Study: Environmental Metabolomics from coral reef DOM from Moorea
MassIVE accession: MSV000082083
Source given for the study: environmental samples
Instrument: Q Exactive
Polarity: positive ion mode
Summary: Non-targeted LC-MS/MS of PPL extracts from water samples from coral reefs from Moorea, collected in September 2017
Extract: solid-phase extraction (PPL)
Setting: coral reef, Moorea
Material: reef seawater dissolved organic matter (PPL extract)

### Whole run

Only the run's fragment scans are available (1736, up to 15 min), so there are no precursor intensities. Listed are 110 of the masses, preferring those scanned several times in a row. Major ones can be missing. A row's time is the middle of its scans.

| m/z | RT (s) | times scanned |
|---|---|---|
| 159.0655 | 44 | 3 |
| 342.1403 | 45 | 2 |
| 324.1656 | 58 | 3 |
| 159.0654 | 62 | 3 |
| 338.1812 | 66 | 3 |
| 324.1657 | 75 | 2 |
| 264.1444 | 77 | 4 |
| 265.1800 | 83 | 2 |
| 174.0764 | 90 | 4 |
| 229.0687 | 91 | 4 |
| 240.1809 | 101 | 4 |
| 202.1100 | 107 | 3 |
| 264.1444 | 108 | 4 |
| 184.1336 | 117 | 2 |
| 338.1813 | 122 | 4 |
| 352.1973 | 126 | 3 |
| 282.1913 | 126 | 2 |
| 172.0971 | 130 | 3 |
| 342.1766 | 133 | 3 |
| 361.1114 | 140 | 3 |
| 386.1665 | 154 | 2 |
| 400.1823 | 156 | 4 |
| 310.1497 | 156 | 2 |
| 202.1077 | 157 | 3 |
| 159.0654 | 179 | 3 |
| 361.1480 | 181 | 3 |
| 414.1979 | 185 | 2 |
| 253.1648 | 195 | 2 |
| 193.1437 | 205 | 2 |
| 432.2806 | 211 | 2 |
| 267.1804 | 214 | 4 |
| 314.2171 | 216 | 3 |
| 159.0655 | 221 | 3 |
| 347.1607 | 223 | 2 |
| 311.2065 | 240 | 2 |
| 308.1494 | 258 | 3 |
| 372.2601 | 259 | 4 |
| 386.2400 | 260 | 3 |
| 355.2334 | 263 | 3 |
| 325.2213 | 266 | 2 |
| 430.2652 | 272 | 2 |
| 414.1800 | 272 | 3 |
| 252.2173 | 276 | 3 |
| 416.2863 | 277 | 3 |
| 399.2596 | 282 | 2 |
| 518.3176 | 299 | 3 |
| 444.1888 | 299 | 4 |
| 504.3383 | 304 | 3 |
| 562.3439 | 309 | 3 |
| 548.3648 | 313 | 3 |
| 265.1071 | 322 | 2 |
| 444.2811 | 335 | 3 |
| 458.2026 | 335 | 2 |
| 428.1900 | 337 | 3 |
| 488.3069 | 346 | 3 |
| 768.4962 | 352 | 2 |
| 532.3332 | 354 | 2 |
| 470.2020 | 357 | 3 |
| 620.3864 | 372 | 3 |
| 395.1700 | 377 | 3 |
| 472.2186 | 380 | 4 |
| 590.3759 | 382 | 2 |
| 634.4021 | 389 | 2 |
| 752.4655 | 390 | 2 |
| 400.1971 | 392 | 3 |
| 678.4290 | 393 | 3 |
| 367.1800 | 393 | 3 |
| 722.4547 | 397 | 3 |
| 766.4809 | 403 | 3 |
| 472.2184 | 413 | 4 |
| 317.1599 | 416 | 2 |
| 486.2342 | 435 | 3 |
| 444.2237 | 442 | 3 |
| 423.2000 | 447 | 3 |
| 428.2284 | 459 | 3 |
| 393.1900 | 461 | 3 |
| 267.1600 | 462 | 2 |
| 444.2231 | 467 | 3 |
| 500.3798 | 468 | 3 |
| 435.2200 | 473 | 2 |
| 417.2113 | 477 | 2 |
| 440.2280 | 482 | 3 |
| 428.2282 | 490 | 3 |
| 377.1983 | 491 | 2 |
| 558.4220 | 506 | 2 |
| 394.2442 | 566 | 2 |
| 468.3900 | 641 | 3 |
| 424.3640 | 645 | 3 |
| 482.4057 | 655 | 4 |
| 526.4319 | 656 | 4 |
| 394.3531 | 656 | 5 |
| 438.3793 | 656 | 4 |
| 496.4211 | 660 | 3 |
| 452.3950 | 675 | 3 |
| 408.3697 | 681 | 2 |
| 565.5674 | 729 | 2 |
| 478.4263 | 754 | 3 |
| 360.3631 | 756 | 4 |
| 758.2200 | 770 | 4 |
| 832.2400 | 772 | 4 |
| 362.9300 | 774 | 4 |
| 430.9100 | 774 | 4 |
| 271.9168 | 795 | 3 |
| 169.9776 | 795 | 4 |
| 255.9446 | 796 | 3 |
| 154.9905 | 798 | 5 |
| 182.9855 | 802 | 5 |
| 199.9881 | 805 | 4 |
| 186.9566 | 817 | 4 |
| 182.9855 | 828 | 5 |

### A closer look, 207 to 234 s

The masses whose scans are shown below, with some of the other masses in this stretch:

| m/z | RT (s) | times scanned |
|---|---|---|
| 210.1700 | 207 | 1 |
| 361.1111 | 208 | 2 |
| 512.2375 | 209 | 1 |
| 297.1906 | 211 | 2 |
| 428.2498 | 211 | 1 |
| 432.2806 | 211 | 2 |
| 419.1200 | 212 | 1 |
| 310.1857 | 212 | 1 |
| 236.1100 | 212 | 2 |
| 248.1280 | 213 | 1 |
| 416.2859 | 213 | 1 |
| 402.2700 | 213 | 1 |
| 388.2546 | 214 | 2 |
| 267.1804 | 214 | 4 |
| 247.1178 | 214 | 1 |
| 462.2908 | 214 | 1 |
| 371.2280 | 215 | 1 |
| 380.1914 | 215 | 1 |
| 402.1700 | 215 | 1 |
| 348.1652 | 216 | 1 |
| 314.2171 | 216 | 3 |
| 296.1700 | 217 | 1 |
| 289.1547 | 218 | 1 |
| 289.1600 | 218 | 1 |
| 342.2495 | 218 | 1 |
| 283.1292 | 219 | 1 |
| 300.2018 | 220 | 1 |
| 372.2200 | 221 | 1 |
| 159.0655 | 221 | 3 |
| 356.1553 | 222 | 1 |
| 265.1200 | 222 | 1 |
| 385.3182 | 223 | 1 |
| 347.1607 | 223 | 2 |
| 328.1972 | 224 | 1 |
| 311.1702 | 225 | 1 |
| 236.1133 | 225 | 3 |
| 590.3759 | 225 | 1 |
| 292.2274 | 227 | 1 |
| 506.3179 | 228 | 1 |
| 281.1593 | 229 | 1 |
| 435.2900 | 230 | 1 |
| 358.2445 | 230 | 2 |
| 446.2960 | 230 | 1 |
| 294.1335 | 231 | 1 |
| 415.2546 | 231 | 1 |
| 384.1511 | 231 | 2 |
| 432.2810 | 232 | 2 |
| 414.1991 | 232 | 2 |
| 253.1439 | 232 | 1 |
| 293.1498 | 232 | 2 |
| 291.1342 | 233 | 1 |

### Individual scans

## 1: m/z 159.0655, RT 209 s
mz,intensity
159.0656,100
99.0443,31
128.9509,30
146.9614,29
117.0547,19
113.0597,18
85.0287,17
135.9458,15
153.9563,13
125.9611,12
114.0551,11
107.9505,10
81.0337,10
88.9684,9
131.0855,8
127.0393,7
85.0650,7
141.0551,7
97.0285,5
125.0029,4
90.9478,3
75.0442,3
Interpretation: Composition C7H11O4+; not identified further. May be an in-source fragment.

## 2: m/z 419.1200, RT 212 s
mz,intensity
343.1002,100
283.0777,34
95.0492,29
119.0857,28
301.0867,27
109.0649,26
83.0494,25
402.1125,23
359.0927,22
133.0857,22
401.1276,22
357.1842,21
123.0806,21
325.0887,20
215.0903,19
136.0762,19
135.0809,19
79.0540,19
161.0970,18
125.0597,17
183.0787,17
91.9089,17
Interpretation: By mass alone: 136.0762 C8H10NO+, 135.0809 C9H11O+, 125.0597 C7H9O2+, 123.0806 C8H11O+, 119.0857 C9H11+, 109.0649 C7H9O+, 95.0492 C6H7O+, 83.0494 C5H7O+, 79.0540 C6H7+. Possible markers: 136.0762 (tyrosine immonium). No confident formula. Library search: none.

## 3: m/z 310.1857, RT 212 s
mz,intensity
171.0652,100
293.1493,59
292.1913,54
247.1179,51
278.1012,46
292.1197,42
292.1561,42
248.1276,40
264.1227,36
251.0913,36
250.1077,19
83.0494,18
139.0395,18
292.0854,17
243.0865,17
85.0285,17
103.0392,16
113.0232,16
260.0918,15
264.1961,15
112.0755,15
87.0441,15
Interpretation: By mass alone: 103.0392 C4H7O3+, 87.0441 C4H7O2+, 85.0285 C4H5O2+, 83.0494 C5H7O+. No confident formula. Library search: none.

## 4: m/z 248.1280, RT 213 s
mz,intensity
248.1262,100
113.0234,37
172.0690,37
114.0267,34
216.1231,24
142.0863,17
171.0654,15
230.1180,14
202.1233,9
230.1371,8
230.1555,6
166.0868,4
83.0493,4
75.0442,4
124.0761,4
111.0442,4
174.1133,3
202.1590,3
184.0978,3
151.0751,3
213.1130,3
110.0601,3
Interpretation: Tentative composition C14H18NO3+.

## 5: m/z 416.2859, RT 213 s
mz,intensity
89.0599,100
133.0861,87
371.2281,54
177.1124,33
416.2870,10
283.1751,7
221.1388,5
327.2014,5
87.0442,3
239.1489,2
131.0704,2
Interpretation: Likely formula C18H38O9 ([M+NH4]+, ion C18H42NO9+). (p = 0.84). Likely class: Organooxygen compounds.
Peak assignments: 89.0599 = C4H9O2+; 133.0861 = C6H13O3+; 177.1124 = C8H17O4+; 221.1388 = C10H21O5+; 283.1751 = C12H27O7+ (loss of C6H15NO2); 327.2014 = C14H31O8+ (loss of C4H11NO); 371.2281 = C16H35O9+ (loss of C2H7N); 416.2870 = C18H42NO9+ precursor
Possible structures for C18H38O9 [M+NH4]+ (probability): 3,6,9,12,15,18,21,24-octaoxahexacosan-1-ol, CCOCCOCCOCCOCCOCCOCCOCCOCCO (0.41); other (0.59)

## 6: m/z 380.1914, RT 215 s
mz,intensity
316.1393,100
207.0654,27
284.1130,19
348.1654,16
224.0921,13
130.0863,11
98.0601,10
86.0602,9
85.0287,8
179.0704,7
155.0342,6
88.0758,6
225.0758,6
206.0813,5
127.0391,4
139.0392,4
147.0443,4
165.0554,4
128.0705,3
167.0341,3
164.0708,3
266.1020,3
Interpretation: Likely formula C16H29NO9 ([M+H]+, ion C16H30NO9+). (p = 0.87).
Peak assignments: 85.0287 = C4H5O2+; 86.0602 = C4H8NO+; 88.0758 = C4H10NO+; 98.0601 = C5H8NO+; 127.0391 = C6H7O3+; 130.0863 = C6H12NO2+; 139.0392 = C7H7O3+; 147.0443 = C9H7O2+; 155.0342 = C7H7O4+; 165.0554 = C9H9O3+; 179.0704 = C10H11O3+; 206.0813 = C11H12NO3+; 207.0654 = C11H11O4+; 284.1130 = C13H18NO6+; 316.1393 = C14H22NO7+; 348.1654 = C15H26NO8+ (loss of CH4O)

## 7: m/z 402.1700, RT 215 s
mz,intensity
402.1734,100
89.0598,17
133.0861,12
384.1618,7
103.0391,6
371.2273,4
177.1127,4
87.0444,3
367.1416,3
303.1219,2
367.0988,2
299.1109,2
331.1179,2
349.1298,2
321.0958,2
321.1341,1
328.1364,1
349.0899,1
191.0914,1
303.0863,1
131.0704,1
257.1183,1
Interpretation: By mass alone: 133.0861 C6H13O3+, 103.0391 C4H7O3+, 89.0598 C4H9O2+, 87.0444 C4H7O2+. Possible markers: 133.0861 (polyethylene glycol unit), 89.0598 (polyethylene glycol unit). Candidate ion formulas, none certain: C22H25FNO5+ 0.12. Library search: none.

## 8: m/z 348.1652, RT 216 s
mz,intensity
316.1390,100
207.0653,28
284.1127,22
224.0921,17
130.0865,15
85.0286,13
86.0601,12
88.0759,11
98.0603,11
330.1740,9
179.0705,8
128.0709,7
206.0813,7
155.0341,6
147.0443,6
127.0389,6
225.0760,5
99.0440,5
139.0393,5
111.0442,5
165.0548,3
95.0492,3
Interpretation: Likely formula C15H25NO8 ([M+H]+, ion C15H26NO8+). (p = 0.70).
Peak assignments: 85.0286 = C4H5O2+; 86.0601 = C4H8NO+; 88.0759 = C4H10NO+; 98.0603 = C5H8NO+; 99.0440 = C5H7O2+; 111.0442 = C6H7O2+; 127.0389 = C6H7O3+; 128.0709 = C6H10NO2+; 130.0865 = C6H12NO2+; 139.0393 = C7H7O3+; 147.0443 = C9H7O2+; 155.0341 = C7H7O4+ (loss of C8H19NO4); 179.0705 = C10H11O3+; 284.1127 = C13H18NO6+; 316.1390 = C14H22NO7+ (loss of CH4O)

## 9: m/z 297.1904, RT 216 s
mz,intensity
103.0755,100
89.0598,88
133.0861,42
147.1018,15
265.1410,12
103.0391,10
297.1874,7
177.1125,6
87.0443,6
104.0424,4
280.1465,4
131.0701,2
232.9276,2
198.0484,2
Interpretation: Likely formula C13H28O7 ([M+H]+, ion C13H29O7+). (p = 0.96).
Peak assignments: 87.0443 = C4H7O2+; 89.0598 = C4H9O2+; 103.0391 = C4H7O3+; 103.0755 = C5H11O2+ (loss of C8H18O5); 133.0861 = C6H13O3+ (loss of C7H16O4); 147.1018 = C7H15O3+ (loss of C6H14O4); 177.1125 = C8H17O4+ (loss of C5H12O3)
Possible structures for C13H28O7 [M+H]+ (probability): hexaethylene glycol monomethyl ether, COCCOCCOCCOCCOCCOCCO (0.46); other (0.54)

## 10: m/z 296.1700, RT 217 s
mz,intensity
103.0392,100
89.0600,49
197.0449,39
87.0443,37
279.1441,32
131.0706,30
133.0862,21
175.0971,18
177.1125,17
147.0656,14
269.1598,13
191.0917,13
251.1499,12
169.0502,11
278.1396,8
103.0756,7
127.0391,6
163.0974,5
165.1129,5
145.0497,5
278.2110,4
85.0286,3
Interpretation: Tentative composition C12H26NO7+. (p = 0.52).
Peak assignments: 87.0443 = C4H7O2+; 89.0600 = C4H9O2+; 103.0392 = C4H7O3+ (loss of C8H19NO4); 103.0756 = C5H11O2+ (loss of C7H15NO5); 127.0391 = C6H7O3+; 131.0706 = C6H11O3+ (loss of C6H15NO4); 133.0862 = C6H13O3+ (loss of C6H13NO4); 145.0497 = C6H9O4+; 147.0656 = C6H11O4+ (loss of C6H15NO3); 163.0974 = C7H15O4+ (loss of C5H11NO3); 165.1129 = C7H17O4+ (loss of C5H9NO3); 175.0971 = C8H15O4+ (loss of C4H11NO3); 177.1125 = C8H17O4+ (loss of C4H9NO3); 191.0917 = C8H15O5+ (loss of C4H11NO2); 251.1499 = C11H23O6+ (loss of CH3NO); 269.1598 = C11H25O7+ (loss of HCN); 279.1441 = C12H23O7+ (loss of NH3)
Possible structures for C12H22O7 [M+NH4]+ (probability): 1,4,7,10,13,16-hexaoxacyclooctadecan-2-one, O=C1COCCOCCOCCOCCOCCO1 (0.10); other (0.90)

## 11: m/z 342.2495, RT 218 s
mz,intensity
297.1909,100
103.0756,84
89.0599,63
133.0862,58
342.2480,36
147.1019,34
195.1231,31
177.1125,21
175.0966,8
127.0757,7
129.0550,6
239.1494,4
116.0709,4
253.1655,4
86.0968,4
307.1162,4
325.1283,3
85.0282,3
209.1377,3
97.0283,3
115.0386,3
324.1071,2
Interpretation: Likely formula C15H32O7 ([M+NH4]+, ion C15H36NO7+). A better scan would help confirm this. (p = 0.74).
Peak assignments: 89.0599 = C4H9O2+; 103.0756 = C5H11O2+; 127.0757 = C7H11O2+; 129.0550 = C6H9O3+; 133.0862 = C6H13O3+; 147.1019 = C7H15O3+; 175.0966 = C8H15O4+; 177.1125 = C8H17O4+; 195.1231 = C8H19O5+ (loss of C7H17NO2); 239.1494 = C10H23O6+ (loss of C5H13NO); 253.1655 = C11H25O6+ (loss of C4H11NO); 297.1909 = C13H29O7+ (loss of C2H7N); 342.2480 = C15H36NO7+ precursor

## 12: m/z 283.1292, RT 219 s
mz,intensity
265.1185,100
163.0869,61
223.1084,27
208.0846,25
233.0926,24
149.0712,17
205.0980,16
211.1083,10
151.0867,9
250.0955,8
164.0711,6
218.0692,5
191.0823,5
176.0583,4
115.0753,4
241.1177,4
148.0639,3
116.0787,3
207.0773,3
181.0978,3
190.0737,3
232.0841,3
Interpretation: Likely formula C13H18N2O5 ([M+H]+, ion C13H19N2O5+). (p = 0.97).
Peak assignments: 115.0753 = C6H11O2+ (loss of C7H8N2O3); 149.0712 = C8H9N2O+ (loss of C5H10O4); 151.0867 = C8H11N2O+ (loss of C5H8O4); 163.0869 = C9H11N2O+ (loss of C4H8O4); 164.0711 = C9H10NO2+ (loss of C4H9NO3); 191.0823 = C10H11N2O2+ (loss of C3H8O3); 205.0980 = C11H13N2O2+ (loss of C2H6O3); 208.0846 = C10H12N2O3+•; 211.1083 = C10H15N2O3+ (loss of C3H4O2); 223.1084 = C11H15N2O3+ (loss of C2H4O2); 233.0926 = C12H13N2O3+; 265.1185 = C13H17N2O4+ (loss of H2O)

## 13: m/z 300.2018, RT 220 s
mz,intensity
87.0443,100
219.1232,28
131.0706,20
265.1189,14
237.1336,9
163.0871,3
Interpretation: Tentatively Hexaethylene glycol, OCCOCCOCCOCCOCCOCCO (C12H26O7, [M+NH4]+). (p = 0.61).
Peak assignments: 87.0443 = C4H7O2+; 131.0706 = C6H11O3+; 219.1232 = C10H19O5+; 237.1336 = C10H21O6+
Possible structures for C12H26O7 [M+NH4]+ (probability): Hexaethylene glycol, OCCOCCOCCOCCOCCOCCO (0.61); other (0.39)

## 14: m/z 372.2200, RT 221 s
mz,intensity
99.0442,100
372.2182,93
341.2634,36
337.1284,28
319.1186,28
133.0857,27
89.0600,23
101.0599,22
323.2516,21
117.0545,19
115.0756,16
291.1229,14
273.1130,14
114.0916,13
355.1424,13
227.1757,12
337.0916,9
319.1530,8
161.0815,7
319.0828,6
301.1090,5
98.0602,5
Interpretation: Tentative composition C22H30NO4+. (p = 0.60).
Peak assignments: 98.0602 = C5H8NO+; 99.0442 = C5H7O2+; 101.0599 = C5H9O2+; 114.0916 = C6H12NO+; 115.0756 = C6H11O2+; 117.0545 = C5H9O3+; 161.0815 = C7H13O4+; 273.1130 = C16H17O4+ (loss of C6H13N); 372.2182 = C22H30NO4+ precursor

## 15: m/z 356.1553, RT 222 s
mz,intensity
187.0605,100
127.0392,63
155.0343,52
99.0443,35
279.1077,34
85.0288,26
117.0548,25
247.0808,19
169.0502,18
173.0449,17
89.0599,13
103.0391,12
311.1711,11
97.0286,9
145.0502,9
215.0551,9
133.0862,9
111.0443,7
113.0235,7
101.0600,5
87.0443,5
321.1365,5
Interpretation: Likely formula C13H22O10 ([M+NH4]+, ion C13H26NO10+). (p = 0.99).
Peak assignments: 85.0288 = C4H5O2+; 87.0443 = C4H7O2+; 89.0599 = C4H9O2+; 97.0286 = C5H5O2+; 99.0443 = C5H7O2+; 101.0600 = C5H9O2+; 103.0391 = C4H7O3+; 111.0443 = C6H7O2+; 113.0235 = C5H5O3+; 117.0548 = C5H9O3+; 127.0392 = C6H7O3+; 133.0862 = C6H13O3+; 145.0502 = C6H9O4+; 155.0343 = C7H7O4+; 169.0502 = C8H9O4+; 173.0449 = C7H9O5+; 187.0605 = C8H11O5+; 247.0808 = C10H15O7+; 279.1077 = C11H19O8+ (loss of C2H7NO2)

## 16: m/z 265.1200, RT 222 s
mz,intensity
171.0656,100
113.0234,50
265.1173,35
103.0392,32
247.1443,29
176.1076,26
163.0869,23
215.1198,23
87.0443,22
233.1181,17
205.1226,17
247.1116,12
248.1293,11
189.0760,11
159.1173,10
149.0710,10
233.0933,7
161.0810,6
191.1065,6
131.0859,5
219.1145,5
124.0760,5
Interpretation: Candidate ion formulas, none certain: C11H22O5P+ 0.51. Top candidate: [M+H]+ of C11H21O5P. Under C11H22O5P+: assigned ions: 233.0933 C10H18O4P+, 219.1145 C10H20O3P+, 131.0859 C10H11+, 87.0443 C4H7O2+. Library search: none.

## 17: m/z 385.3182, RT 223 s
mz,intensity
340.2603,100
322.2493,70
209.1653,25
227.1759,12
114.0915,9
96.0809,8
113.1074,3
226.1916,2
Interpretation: Neutral losses: C2H7N to 340.2603. Candidate ion formulas, none certain: C20H41N4O3+ 0.69. Top candidate: [M+H]+ of C20H40N4O3. Under C20H41N4O3+: fragment formulas: 340.2603 C18H34N3O3+, 322.2493 C18H32N3O2+, 227.1759 C12H23N2O2+, 209.1653 C12H21N2O+, 114.0915 C6H12NO+, 96.0809 C6H10N+. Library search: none.

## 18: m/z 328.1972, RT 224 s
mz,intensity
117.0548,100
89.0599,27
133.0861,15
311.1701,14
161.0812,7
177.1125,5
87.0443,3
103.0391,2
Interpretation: Likely COC(=O)COCCOCCOCCOCCOCCO (C13H26O8, [M+NH4]+). (p = 0.73). Likely class: Carboxylic acids and derivatives.
Peak assignments: 89.0599 = C4H9O2+ (piece *CCOCCO); 117.0548 = C5H9O3+; 133.0861 = C6H13O3+ (piece *CCOCCOCCO); 161.0812 = C7H13O4+; 177.1125 = C8H17O4+ (piece *CCOCCOCCOCCO); 311.1701 = C13H27O8+ (loss of NH3)
Possible structures for C13H26O8 [M+NH4]+ (probability): COC(=O)COCCOCCOCCOCCOCCO (0.73); other (0.27)

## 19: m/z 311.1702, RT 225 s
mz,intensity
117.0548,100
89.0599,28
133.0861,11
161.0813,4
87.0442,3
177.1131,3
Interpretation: Comes out with scan 18, and the two masses fit one molecule, C13H26O8, as [M+NH4]+ there and [M+H]+ here. Tentatively COC(=O)COCCOCCOCCOCCOCCO (C13H26O8, [M+H]+). (p = 0.64). Likely class: Carboxylic acids and derivatives.
Peak assignments: 89.0599 = C4H9O2+; 117.0548 = C5H9O3+ (loss of C8H18O5); 133.0861 = C6H13O3+ (loss of C7H14O5)
Possible structures for C13H26O8 [M+H]+ (probability): COC(=O)COCCOCCOCCOCCOCCO (0.64); other (0.36)

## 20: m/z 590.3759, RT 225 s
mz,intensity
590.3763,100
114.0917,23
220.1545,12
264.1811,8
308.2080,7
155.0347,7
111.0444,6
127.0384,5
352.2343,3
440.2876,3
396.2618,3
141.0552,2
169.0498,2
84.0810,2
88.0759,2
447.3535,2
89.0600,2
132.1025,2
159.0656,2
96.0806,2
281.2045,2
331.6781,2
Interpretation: Tentative composition C26H56NO13+. (p = 0.53).
Peak assignments: 84.0810 = C5H10N+; 88.0759 = C4H10NO+; 89.0600 = C4H9O2+; 96.0806 = C6H10N+; 111.0444 = C6H7O2+; 114.0917 = C6H12NO+; 127.0384 = C6H7O3+; 132.1025 = C6H14NO2+; 141.0552 = C7H9O3+; 155.0347 = C7H7O4+; 159.0656 = C7H11O4+; 169.0498 = C8H9O4+; 220.1545 = C10H22NO4+; 264.1811 = C12H26NO5+; 308.2080 = C14H30NO6+; 352.2343 = C16H34NO7+; 440.2876 = C20H42NO9+ (loss of C6H14O4); 590.3763 = C26H56NO13+ precursor
Possible structures for C26H55NO13 [M+H]+ (probability): OCCOCCOCCOCCOCCOCCNCCOCCOCCOCCOCCOCCOCCO (0.06); NCCOCCOCCOCCOCCOCCOCCOCCOCCOCCOCCOCCOCCO (0.05); other (0.89)

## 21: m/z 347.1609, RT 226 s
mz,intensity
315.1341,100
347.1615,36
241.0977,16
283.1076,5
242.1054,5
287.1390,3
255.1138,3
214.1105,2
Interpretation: Tentatively COc1cc(-c2nc3c(n2O)C(=O)CC(C)(C)C3)cc(OC)c1OC or a related isomer (C18H22N2O5, [M+H]+). (p = 0.52).
Peak assignments: 241.0977 = C14H13N2O2+ (loss of C4H10O3); 283.1076 = C16H15N2O3+; 315.1341 = C17H19N2O4+ (loss of CH4O); 347.1615 = C18H23N2O5+ precursor

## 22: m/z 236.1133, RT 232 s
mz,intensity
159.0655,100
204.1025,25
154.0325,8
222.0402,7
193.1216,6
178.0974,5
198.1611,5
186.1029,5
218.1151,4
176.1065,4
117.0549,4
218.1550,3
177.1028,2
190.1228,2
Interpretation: Tentatively triacetin, CC(=O)OCC(COC(C)=O)OC(C)=O or a related isomer (C9H14O6, [M+NH4]+). (p = 0.61).
Peak assignments: 159.0655 = C7H11O4+ (loss of C2H7NO2)
Possible structures for C9H14O6 [M+NH4]+ (probability): triacetin, CC(=O)OCC(COC(C)=O)OC(C)=O (0.44); dimethyl 3-acetyloxypentanedioate, COC(=O)CC(CC(=O)OC)OC(C)=O (0.04); other (0.52)

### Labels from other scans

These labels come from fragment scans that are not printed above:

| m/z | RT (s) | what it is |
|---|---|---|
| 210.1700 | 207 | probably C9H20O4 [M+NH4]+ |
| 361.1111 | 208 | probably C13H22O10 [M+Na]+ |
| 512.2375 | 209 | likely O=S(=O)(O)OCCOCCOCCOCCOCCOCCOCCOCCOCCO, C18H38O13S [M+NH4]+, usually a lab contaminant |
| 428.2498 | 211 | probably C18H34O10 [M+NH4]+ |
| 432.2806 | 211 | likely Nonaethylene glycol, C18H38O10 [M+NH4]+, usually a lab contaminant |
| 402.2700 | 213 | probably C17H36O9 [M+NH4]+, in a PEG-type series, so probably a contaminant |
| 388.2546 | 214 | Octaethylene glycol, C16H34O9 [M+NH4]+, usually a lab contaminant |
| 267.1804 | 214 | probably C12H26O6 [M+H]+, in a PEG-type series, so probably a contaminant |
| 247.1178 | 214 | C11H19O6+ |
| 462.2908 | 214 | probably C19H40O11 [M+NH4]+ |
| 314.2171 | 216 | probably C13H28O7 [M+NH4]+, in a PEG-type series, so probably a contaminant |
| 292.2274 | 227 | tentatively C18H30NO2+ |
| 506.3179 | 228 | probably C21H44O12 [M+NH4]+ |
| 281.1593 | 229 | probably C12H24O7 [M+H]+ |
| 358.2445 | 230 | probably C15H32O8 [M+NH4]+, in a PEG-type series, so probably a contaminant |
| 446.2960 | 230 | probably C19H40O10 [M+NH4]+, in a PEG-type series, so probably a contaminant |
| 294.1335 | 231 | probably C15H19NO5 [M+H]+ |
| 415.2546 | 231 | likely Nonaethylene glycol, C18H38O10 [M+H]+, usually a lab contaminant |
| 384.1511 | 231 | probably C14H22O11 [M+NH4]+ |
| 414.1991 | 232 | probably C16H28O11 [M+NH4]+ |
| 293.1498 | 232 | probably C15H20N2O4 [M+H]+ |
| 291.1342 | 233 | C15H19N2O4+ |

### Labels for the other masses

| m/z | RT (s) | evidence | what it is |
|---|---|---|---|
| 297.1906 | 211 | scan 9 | probably C13H28O7 [M+H]+ |
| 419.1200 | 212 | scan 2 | unlabelled |
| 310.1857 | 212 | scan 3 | unlabelled |
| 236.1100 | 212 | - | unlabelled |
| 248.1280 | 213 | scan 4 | tentatively C14H18NO3+ |
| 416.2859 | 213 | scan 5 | probably C18H38O9 [M+NH4]+, in a PEG-type series, so probably a contaminant |
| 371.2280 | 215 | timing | probably [M+H]+ of the molecule that gives 388.2546 (Octaethylene glycol), usually a lab contaminant |
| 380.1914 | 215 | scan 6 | probably C16H29NO9 [M+H]+ |
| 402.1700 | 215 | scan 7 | unlabelled |
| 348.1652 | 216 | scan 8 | probably C15H25NO8 [M+H]+ |
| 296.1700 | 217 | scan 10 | tentatively C12H26NO7+ |
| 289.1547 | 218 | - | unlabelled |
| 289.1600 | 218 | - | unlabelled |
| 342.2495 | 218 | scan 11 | probably C15H32O7 [M+NH4]+ |
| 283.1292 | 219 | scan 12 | probably C13H18N2O5 [M+H]+ |
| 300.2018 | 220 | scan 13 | tentatively Hexaethylene glycol, C12H26O7 [M+NH4]+, usually a lab contaminant |
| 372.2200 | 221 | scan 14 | tentatively C22H30NO4+ |
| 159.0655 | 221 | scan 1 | probably C7H11O4+ |
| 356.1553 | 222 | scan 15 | probably C13H22O10 [M+NH4]+ |
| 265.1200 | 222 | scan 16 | unlabelled |
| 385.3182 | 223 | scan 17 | unlabelled |
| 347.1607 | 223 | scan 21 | tentatively COc1cc(-c2nc3c(n2O)C(=O)CC(C)(C)C3)cc(OC)c1OC or an isomer, C18H22N2O5 [M+H]+ |
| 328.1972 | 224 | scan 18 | likely COC(=O)COCCOCCOCCOCCOCCO, C13H26O8 [M+NH4]+, usually a lab contaminant |
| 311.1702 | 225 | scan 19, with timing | probably [M+H]+ of the molecule that gives 328.1972 (likely COC(=O)COCCOCCOCCOCCOCCO), usually a lab contaminant |
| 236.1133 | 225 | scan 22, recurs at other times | tentatively triacetin or an isomer, C9H14O6 [M+NH4]+ (perhaps background, or a peak's tail) |
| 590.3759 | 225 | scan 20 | tentatively C26H56NO13+ |
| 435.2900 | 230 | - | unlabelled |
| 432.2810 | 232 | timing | probably [M+NH4]+ of the molecule that gives 415.2546 (likely Nonaethylene glycol), usually a lab contaminant |
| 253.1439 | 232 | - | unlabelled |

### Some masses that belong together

- At 214 s, 2 masses probably come from one molecule, Octaethylene glycol (C16H34O9), usually a lab contaminant: 388.2546 [M+NH4]+ and 371.2280 [M+H]+.
- At 224 s, 2 masses probably come from one molecule, likely COC(=O)COCCOCCOCCOCCOCCO (C13H26O8), usually a lab contaminant: 328.1972 [M+NH4]+ and 311.1702 [M+H]+.
- At 231 s, 2 masses probably come from one molecule, likely Nonaethylene glycol (C18H38O10), usually a lab contaminant: 415.2546 [M+H]+ and 432.2810 [M+NH4]+.